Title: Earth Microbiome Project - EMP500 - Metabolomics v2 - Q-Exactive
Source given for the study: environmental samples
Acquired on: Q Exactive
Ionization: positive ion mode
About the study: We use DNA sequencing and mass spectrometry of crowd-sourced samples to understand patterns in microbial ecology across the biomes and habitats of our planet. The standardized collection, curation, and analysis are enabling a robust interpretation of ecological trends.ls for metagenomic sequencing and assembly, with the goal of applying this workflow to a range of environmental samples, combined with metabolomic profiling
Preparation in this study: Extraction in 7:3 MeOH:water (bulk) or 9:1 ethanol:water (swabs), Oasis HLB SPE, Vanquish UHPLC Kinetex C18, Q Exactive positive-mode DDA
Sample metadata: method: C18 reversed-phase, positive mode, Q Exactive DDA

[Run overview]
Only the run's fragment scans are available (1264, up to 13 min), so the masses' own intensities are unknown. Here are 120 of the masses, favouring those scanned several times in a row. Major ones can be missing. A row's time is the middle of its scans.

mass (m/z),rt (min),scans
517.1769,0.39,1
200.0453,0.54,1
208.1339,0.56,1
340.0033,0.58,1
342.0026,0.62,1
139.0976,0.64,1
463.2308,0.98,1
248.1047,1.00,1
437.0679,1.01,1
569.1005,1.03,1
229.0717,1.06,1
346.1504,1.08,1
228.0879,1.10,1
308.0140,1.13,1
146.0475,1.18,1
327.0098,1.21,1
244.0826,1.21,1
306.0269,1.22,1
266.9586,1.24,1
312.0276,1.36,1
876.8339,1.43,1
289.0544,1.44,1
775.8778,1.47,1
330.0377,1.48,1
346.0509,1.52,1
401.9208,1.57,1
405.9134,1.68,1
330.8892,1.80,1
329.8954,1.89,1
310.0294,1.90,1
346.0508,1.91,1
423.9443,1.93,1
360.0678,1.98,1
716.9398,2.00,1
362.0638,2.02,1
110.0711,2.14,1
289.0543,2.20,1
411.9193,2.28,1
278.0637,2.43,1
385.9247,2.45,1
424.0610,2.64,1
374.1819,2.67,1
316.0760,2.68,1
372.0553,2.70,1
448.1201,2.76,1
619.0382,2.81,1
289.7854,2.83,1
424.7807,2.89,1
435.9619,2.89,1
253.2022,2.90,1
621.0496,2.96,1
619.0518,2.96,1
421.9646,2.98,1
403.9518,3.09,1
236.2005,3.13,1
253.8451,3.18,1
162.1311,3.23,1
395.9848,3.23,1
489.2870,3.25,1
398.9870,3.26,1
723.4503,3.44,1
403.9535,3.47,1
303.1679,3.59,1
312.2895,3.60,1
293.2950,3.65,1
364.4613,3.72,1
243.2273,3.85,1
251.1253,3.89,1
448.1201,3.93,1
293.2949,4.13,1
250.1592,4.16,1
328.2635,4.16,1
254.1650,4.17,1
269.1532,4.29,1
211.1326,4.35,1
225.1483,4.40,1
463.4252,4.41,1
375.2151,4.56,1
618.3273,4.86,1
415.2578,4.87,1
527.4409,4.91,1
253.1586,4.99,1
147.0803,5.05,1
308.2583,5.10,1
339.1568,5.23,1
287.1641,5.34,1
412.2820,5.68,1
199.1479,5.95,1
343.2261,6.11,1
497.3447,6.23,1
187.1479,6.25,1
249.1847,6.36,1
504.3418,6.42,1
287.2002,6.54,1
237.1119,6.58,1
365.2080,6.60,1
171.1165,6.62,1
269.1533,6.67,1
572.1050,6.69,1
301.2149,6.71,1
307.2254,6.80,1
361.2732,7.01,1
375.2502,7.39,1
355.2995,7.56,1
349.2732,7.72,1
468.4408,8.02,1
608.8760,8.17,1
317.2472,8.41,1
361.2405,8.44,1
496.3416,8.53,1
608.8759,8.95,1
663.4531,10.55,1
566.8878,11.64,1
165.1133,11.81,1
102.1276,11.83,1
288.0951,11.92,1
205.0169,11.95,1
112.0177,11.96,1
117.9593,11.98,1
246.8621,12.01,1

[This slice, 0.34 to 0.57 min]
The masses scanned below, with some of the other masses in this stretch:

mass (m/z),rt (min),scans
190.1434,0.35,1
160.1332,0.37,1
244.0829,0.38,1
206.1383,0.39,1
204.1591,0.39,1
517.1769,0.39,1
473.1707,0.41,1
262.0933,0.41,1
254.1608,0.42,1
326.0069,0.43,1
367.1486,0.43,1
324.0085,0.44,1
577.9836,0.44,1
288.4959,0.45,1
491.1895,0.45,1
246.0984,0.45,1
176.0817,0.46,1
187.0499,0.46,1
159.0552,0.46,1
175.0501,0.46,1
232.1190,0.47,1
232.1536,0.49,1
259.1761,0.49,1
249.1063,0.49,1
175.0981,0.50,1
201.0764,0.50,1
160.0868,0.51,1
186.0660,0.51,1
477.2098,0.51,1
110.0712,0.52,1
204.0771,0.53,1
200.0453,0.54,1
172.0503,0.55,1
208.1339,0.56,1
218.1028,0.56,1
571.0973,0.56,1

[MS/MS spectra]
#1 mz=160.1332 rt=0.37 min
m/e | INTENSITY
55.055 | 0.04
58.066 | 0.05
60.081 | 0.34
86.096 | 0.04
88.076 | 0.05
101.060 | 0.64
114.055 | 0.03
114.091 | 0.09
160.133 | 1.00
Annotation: Ion formula C8H18NO2+; adduct and structure open. (p = 1.00). Likely class: Carboxylic acids and derivatives.
Peak formulas, by exact mass:
- 55.055 = C4H7+
- 58.066 = C3H8N+
- 60.081 = C3H10N+
- 86.096 = C5H12N+ loss of C3H6O2
- 88.076 = C4H10NO+ loss of C4H8O
- 101.060 = C5H9O2+ loss of C3H9N
- 114.091 = C6H12NO+ loss of C2H6O
- 160.133 = precursor

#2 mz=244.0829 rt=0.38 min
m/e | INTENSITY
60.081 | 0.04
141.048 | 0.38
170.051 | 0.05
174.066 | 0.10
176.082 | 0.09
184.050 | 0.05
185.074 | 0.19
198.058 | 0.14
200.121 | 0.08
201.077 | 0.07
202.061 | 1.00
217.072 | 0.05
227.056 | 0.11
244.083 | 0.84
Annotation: Likely formula C11H9N5O2 ([M+H]+, ion C11H10N5O2+). (p = 0.92).
Peak formulas, by exact mass:
- 174.066 = C9H8N3O+ loss of C2H2N2O
- 176.082 = C9H10N3O+ loss of C2N2O
- 184.050 = C10H6N3O+ loss of CH4N2O
- 201.077 = C10H9N4O+ loss of HNCO
- 202.061 = C10H8N3O2+ loss of CH2N2
- 217.072 = C10H9N4O2+ loss of HCN
- 227.056 = C11H7N4O2+ loss of NH3
- 244.083 = precursor

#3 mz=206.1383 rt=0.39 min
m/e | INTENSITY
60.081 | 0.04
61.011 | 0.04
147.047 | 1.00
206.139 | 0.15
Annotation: Ion formula C9H20NO4+; adduct and structure open. A better scan would help confirm this. Much of the strong signal is not assigned to this ion.

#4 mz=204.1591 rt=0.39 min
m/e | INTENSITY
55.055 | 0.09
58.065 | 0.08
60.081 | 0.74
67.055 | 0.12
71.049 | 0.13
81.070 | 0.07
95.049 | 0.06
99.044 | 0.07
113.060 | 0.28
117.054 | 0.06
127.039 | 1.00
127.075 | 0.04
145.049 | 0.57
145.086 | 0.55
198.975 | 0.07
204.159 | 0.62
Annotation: Ion formula probably C10H22NO3+.

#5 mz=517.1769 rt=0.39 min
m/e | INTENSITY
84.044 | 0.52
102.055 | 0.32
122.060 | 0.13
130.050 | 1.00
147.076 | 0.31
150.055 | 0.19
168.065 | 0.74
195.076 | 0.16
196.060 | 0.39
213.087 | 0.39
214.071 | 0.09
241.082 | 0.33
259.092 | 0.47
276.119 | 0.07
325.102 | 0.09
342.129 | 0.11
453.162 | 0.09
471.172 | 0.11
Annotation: Ion formula probably C20H29N4O12+. (p = 0.80).
Peak formulas, by exact mass:
- 84.044 = C4H6NO+
- 102.055 = C4H8NO2+
- 122.060 = C7H8NO+
- 130.050 = C5H8NO3+
- 147.076 = C5H11N2O3+
- 150.055 = C8H8NO2+
- 168.065 = C8H10NO3+
- 195.076 = C9H11N2O3+
- 196.060 = C9H10NO4+
- 213.087 = C9H13N2O4+
- 214.071 = C9H12NO5+
- 241.082 = C10H13N2O5+
- 259.092 = C10H15N2O6+
- 276.119 = C10H18N3O6+
- 325.102 = C14H17N2O7+
- 342.129 = C14H20N3O7+
- 453.162 = C19H25N4O9+ loss of CH2O2 + H2O
- 471.172 = C19H27N4O10+ loss of CH2O2

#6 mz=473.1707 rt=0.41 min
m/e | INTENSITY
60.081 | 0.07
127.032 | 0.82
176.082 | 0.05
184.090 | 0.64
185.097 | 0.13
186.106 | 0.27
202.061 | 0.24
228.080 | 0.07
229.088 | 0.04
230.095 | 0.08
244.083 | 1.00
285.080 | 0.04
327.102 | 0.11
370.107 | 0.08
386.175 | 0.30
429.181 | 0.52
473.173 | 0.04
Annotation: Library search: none. No formula scored well. Losses from the precursor: CO2 to 429.181. Fragments with one fitting formula: 60.081 C3H10N+.

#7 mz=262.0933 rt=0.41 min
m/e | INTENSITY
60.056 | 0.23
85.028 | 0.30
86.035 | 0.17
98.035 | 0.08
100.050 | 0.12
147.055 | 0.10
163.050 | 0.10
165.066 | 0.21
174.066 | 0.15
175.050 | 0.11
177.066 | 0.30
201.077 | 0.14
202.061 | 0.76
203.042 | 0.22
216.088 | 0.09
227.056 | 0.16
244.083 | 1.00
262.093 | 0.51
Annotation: Likely formula C11H11N5O3 ([M+H]+, ion C11H12N5O3+). (p = 0.85).
Peak formulas, by exact mass:
- 85.028 = C4H5O2+
- 98.035 = C3H4N3O+
- 100.050 = C3H6N3O+
- 147.055 = C8H7N2O+
- 163.050 = C8H7N2O2+ loss of C3H5N3O
- 165.066 = C8H9N2O2+ loss of C3H3N3O
- 174.066 = C9H8N3O+ loss of C2H4N2O2
- 175.050 = C9H7N2O2+ loss of C2H5N3O
- 177.066 = C9H9N2O2+ loss of C2H3N3O
- 201.077 = C10H9N4O+ loss of CH3NO2
- 202.061 = C10H8N3O2+ loss of CH4N2O
- 216.088 = C10H10N5O+ loss of CH2O2
- 227.056 = C11H7N4O2+ loss of H2O + NH3
- 244.083 = C11H10N5O2+ loss of H2O
- 262.093 = precursor

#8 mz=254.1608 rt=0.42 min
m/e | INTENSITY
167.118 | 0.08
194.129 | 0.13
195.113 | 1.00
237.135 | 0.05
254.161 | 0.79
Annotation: Ion formula C11H20N5O2+; adduct and structure open. (p = 1.00).
Peak formulas, by exact mass:
- 167.118 = C9H15N2O+ loss of C2H5N3O
- 194.129 = C10H16N3O+ loss of CH4N2O
- 195.113 = C10H15N2O2+ loss of CH5N3
- 254.161 = precursor

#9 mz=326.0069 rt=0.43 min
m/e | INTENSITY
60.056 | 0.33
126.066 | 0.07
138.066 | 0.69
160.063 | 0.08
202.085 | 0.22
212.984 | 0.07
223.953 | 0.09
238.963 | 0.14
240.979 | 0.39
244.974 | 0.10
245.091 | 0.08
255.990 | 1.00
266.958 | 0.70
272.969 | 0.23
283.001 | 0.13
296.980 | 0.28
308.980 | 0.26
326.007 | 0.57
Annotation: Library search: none. Tentative formulas, best first: C11H8N3O7S+, score 0.81. If right, neutral C11H7N3O7S, [M+H]+. Under C11H8N3O7S+: assigned ions: 283.001 C10H7N2O6S+, 255.990 C9H6NO6S+, 244.974 C8H5O7S+, 240.979 C9H5O6S+, 212.984 C8H5O5S+. Losses from the precursor: NH3 to 308.980, HNCO to 283.001.

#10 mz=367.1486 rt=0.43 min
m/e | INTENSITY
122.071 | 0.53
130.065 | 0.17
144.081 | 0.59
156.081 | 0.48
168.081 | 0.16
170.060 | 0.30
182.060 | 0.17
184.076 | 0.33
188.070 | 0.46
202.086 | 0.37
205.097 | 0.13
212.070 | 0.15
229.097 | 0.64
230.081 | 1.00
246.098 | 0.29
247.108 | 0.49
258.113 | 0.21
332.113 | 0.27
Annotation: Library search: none. Tentative formulas, best first: C17H23N2O7+, score 0.44; C16H20N6NaO3+, score 0.30. Fragments with one fitting formula: 156.081 C11H10N+, 144.081 C10H10N+, 130.065 C9H8N+, 122.071 C6H8N3+. Commonly read as 130.065 (indole methylene), though other structures fit.

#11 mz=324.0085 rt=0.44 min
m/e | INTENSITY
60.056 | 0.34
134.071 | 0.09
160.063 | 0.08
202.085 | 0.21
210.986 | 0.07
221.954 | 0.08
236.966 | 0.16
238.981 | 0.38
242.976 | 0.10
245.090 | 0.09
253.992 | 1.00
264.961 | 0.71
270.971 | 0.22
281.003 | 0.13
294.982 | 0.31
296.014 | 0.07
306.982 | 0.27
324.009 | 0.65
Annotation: Likely formula C11H10BrN5O2 ([M+H]+, ion C11H11BrN5O2+). (p = 0.99). Likely class: Pyrroloazepines.
Peak formulas, by exact mass:
- 134.071 = C7H8N3+
- 202.085 = C10H10N4O+•
- 210.986 = C8H8BrN2+
- 221.954 = C9H5BrNO+
- 236.966 = C9H6BrN2O+ loss of C2H5N3O
- 238.981 = C9H8BrN2O+ loss of C2H3N3O
- 242.976 = C8H8BrN2O2+ loss of C3H3N3
- 253.992 = C9H9BrN3O+ loss of C2H2N2O
- 264.961 = C10H6BrN2O2+ loss of CH5N3
- 281.003 = C10H10BrN4O+ loss of HNCO
- 294.982 = C10H8BrN4O2+ loss of CH3N
- 296.014 = C10H11BrN5O+ loss of CO
- 306.982 = C11H8BrN4O2+ loss of NH3
- 324.009 = precursor
Ranked candidates for C11H10BrN5O2 [M+H]+:
- 10Z-Hymenialdisine, NC1=NC(=O)C(=C2CCNC(=O)c3[nH]c(Br)cc32)N1 (36%)
- Nc1nc(O)c(C2=CCNC(=O)c3[nH]cc(Br)c32)[nH]1 (7%)
- other (57%)

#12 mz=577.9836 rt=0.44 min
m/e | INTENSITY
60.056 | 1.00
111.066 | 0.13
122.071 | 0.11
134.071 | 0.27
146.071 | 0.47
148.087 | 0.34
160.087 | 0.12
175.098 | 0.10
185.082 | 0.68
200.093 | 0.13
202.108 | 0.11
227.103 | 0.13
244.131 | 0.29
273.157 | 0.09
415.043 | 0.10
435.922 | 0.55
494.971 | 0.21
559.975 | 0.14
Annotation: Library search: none. No formula scored well. Fragments with one fitting formula: 160.087 C9H10N3+, 148.087 C8H10N3+, 146.071 C8H8N3+, 134.071 C7H8N3+, 122.071 C6H8N3+, 111.066 C4H7N4+.

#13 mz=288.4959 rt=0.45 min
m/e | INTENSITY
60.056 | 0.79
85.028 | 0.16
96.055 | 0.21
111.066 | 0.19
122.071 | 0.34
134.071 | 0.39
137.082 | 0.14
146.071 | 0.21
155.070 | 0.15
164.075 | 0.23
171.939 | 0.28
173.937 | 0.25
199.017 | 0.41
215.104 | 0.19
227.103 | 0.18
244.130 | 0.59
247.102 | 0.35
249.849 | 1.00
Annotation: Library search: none. No formula scored well. Fragments with one fitting formula: 85.028 C4H5O2+.

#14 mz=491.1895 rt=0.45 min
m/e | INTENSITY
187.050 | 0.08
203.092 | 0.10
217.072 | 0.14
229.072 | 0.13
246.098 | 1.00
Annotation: Ion formula C22H23N10O4+; adduct and structure open. (p = 0.98).
Peak formulas, by exact mass:
- 187.050 = C10H7N2O2+
- 203.092 = C10H11N4O+
- 217.072 = C10H9N4O2+
- 229.072 = C11H9N4O2+
- 246.098 = C11H12N5O2+

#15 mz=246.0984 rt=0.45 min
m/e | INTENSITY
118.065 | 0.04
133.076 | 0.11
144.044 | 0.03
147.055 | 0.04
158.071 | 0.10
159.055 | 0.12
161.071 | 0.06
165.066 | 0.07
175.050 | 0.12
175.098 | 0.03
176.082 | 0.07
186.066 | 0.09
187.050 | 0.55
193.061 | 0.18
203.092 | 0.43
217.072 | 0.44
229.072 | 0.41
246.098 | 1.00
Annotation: Ion formula C11H12N5O2+; adduct and structure open. (p = 1.00).
Peak formulas, by exact mass:
- 118.065 = C8H8N+
- 133.076 = C8H9N2+
- 144.044 = C9H6NO+
- 147.055 = C8H7N2O+ loss of C3H5N3O
- 158.071 = C9H8N3+ loss of C2H4N2O2
- 159.055 = C9H7N2O+ loss of C2H5N3O
- 161.071 = C9H9N2O+ loss of C2H3N3O
- 165.066 = C8H9N2O2+ loss of C3H3N3
- 175.050 = C9H7N2O2+ loss of C2H5N3
- 175.098 = C9H11N4+ loss of C2HNO2
- 176.082 = C9H10N3O+ loss of C2H2N2O
- 186.066 = C10H8N3O+ loss of CH4N2O
- 187.050 = C10H7N2O2+ loss of CH5N3
- 203.092 = C10H11N4O+ loss of HNCO
- 217.072 = C10H9N4O2+ loss of CH3N
- 229.072 = C11H9N4O2+ loss of NH3
- 246.098 = precursor

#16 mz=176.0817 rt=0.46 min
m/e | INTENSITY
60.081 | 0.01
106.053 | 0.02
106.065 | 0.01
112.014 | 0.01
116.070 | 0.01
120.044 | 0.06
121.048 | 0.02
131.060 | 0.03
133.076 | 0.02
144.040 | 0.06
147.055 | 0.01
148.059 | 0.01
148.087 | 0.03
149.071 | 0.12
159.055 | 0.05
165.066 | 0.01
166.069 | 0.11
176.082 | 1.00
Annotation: Ion formula C9H10N3O+; adduct and structure open. (p = 0.98).
Peak formulas, by exact mass:
- 106.053 = C6H6N2+•
- 106.065 = C7H8N+ loss of C2H2N2O
- 120.044 = C7H6NO+ loss of C2H4N2
- 131.060 = C8H7N2+ loss of CH3NO
- 133.076 = C8H9N2+ loss of HNCO
- 147.055 = C8H7N2O+ loss of CH3N
- 148.087 = C8H10N3+ loss of CO
- 149.071 = C8H9N2O+ loss of HCN
- 159.055 = C9H7N2O+ loss of NH3
- 176.082 = precursor

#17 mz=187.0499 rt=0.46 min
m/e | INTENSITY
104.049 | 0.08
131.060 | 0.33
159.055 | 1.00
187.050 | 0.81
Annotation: Ion formula C10H7N2O2+; adduct and structure open. (p = 0.99).
Peak formulas, by exact mass:
- 104.049 = C7H6N+ loss of C3HNO2
- 131.060 = C8H7N2+ loss of C2O2
- 159.055 = C9H7N2O+ loss of CO
- 187.050 = precursor

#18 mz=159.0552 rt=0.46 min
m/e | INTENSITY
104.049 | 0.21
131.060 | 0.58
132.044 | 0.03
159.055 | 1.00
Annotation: Ion formula C9H7N2O+; adduct and structure open. (p = 1.00).
Peak formulas, by exact mass:
- 104.049 = C7H6N+ loss of C2HNO
- 131.060 = C8H7N2+ loss of CO
- 132.044 = C8H6NO+ loss of HCN
- 159.055 = precursor

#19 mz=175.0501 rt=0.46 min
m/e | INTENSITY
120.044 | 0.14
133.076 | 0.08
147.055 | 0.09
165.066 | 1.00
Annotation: Ion formula probably C9H7N2O2+. Much of the strong signal is not assigned to this ion.

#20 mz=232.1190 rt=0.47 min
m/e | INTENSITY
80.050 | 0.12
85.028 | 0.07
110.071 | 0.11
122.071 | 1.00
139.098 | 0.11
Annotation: Ion formula C11H14N5O+; adduct and structure open. (p = 1.00). Likely class: Carboxylic acids and derivatives.
Peak formulas, by exact mass:
- 80.050 = C5H6N+
- 110.071 = C5H8N3+
- 122.071 = C6H8N3+
- 139.098 = C6H11N4+ loss of C5H3NO

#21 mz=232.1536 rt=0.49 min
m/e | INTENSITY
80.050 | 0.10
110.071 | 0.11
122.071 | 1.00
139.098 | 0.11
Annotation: Ion formula probably C11H22NO4+. A better scan would help confirm this.

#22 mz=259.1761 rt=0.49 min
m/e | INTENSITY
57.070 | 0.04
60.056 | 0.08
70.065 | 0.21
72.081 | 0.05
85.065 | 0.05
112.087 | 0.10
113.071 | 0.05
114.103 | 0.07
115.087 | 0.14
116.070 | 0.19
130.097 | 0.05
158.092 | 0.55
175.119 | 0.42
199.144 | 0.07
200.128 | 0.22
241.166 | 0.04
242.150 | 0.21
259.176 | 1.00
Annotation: Putatively Arg-C5:0 (C11H22N4O3, [M+H]+): C(CC)CC(=O)NC(CCCNC(=N)N)C(=O)O No standard was run, so an isomer is possible.
Peak formulas, by exact mass:
- 57.070 = C4H9+ from *CCCC
- 70.065 = C4H8N+
- 72.081 = C4H10N+
- 85.065 = C5H9O+ from *C(=O)CCCC
- 112.087 = C5H10N3+
- 113.071 = C5H9N2O+
- 114.103 = C5H12N3+
- 115.087 = C5H11N2O+
- 116.070 = C5H10NO2+
- 130.097 = C5H12N3O+
- 158.092 = C6H12N3O2+ from *C(CCCNC(=N)N)C(=O)O
- 175.119 = C6H15N4O2+ from *NC(CCCNC(=N)N)C(=O)O
- 199.144 = C10H19N2O2+ loss of CH4N2O
- 200.128 = C10H18NO3+ from *CCCC(NC(=O)CCCC)C(=O)O
- 241.166 = C11H21N4O2+ loss of H2O
- 242.150 = C11H20N3O3+ loss of NH3
- 259.176 = precursor

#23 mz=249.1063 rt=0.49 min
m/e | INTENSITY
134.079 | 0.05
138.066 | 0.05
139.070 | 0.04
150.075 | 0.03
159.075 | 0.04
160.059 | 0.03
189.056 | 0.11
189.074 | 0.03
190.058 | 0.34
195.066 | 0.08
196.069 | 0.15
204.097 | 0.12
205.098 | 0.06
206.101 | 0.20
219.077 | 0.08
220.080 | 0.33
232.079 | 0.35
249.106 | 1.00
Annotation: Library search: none. No formula scored well. Losses from the precursor: NH3 to 232.079, HNCO to 206.101. Fragments with one fitting formula: 138.066 C6H8N3O+.

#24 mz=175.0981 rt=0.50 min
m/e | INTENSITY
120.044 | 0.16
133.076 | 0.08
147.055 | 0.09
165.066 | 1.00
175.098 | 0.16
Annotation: Ion formula probably C9H11N4+. Possibly formed in the source. Much of the strong signal is not assigned to this ion.

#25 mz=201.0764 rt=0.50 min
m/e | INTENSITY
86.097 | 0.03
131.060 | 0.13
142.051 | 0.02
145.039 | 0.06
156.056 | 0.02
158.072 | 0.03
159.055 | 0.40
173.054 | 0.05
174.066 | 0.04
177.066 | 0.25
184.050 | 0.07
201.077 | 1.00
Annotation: Ion formula probably C10H9N4O+. (p = 0.66).
Peak formulas, by exact mass:
- 131.060 = C8H7N2+ loss of C2H2N2O
- 145.039 = C8H5N2O+ loss of C2H4N2
- 156.056 = C9H6N3+ loss of CH3NO
- 158.072 = C9H8N3+ loss of HNCO
- 159.055 = C9H7N2O+ loss of CH2N2
- 174.066 = C9H8N3O+ loss of HCN
- 184.050 = C10H6N3O+ loss of NH3
- 201.077 = precursor

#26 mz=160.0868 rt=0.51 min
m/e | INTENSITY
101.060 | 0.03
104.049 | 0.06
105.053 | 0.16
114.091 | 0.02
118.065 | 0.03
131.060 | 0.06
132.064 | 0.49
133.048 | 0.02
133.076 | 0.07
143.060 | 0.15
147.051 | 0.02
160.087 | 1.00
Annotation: Likely formula C9H9N3 ([M+H]+, ion C9H10N3+).

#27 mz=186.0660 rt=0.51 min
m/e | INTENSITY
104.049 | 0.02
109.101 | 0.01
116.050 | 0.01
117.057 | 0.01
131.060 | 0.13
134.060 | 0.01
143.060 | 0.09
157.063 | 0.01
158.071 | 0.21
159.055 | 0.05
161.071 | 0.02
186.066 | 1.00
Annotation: Ion formula C10H8N3O+; adduct and structure open. (p = 1.00).
Peak formulas, by exact mass:
- 104.049 = C7H6N+ loss of C3H2N2O
- 116.050 = C8H6N+ loss of C2H2N2O
- 131.060 = C8H7N2+ loss of C2HNO
- 143.060 = C9H7N2+ loss of HNCO
- 158.071 = C9H8N3+ loss of CO
- 159.055 = C9H7N2O+ loss of HCN
- 186.066 = precursor

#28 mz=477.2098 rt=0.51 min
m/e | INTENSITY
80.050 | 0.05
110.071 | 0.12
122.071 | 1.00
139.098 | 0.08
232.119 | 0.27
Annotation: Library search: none. No formula scored well. Fragments with one fitting formula: 139.098 C6H11N4+, 122.071 C6H8N3+, 110.071 C5H8N3+.

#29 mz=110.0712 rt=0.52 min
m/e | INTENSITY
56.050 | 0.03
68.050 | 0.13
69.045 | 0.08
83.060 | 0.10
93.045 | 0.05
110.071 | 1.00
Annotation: Ion formula C5H8N3+; adduct and structure open. Possibly formed in the source. (p = 1.00).
Peak formulas, by exact mass:
- 56.050 = C3H6N+ loss of C2H2N2
- 68.050 = C4H6N+ loss of CH2N2
- 69.045 = C3H5N2+ loss of C2H3N
- 83.060 = C4H7N2+ loss of HCN
- 93.045 = C5H5N2+ loss of NH3
- 110.071 = precursor

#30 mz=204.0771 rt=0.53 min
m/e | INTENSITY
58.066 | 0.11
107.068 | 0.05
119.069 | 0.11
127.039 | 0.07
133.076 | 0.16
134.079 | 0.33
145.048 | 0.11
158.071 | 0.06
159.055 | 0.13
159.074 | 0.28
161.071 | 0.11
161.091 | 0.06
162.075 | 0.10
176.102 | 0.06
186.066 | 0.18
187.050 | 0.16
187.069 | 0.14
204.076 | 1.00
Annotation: Ion formula probably C10H10N3O2+. Another ion of the same compound would help confirm this.

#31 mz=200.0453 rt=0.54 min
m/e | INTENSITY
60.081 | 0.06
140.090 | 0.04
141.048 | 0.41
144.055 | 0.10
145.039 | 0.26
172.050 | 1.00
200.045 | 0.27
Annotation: Likely formula C10H5N3O2 ([M+H]+, ion C10H6N3O2+). (p = 0.92).
Peak formulas, by exact mass:
- 144.055 = C8H6N3+ loss of C2O2
- 145.039 = C8H5N2O+ loss of C2HNO
- 172.050 = C9H6N3O+ loss of CO
- 200.045 = precursor

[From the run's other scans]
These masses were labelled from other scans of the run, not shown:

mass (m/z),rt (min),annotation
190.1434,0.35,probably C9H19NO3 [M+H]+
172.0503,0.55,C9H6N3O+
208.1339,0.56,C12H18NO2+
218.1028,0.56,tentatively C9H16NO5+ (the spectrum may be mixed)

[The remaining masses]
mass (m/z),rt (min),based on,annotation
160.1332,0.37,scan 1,C8H18NO2+
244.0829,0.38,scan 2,probably C11H9N5O2 [M+H]+
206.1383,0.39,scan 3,probably C9H20NO4+ (the spectrum may be mixed)
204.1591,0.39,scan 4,tentatively C10H22NO3+
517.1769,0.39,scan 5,tentatively C20H29N4O12+
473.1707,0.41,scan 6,unknown
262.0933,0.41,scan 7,probably C11H11N5O3 [M+H]+
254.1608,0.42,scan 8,C11H20N5O2+
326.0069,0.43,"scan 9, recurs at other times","unknown (perhaps background, or a peak's tail)"
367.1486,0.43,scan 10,unknown
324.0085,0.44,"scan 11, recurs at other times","probably C11H10BrN5O2 [M+H]+ (perhaps background, or a peak's tail)"
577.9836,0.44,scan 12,unknown
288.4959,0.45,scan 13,unknown
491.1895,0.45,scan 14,C22H23N10O4+
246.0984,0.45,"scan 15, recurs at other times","C11H12N5O2+ (perhaps background, or a peak's tail)"
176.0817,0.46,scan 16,C9H10N3O+
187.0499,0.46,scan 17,C10H7N2O2+
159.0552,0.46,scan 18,C9H7N2O+
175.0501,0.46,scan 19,tentatively C9H7N2O2+ (the spectrum may be mixed)
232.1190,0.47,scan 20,C11H14N5O+
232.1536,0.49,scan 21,tentatively C11H22NO4+
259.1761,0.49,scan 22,"putatively Arg-C5:0, C11H22N4O3 [M+H]+"
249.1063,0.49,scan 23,unknown
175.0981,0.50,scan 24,tentatively C9H11N4+ (the spectrum may be mixed)
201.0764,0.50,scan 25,tentatively C10H9N4O+
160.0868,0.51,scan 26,probably C9H9N3 [M+H]+
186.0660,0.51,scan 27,C10H8N3O+
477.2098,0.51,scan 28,unknown
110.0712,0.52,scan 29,C5H8N3+
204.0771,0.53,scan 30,tentatively C10H10N3O2+
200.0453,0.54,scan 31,probably C10H5N3O2 [M+H]+
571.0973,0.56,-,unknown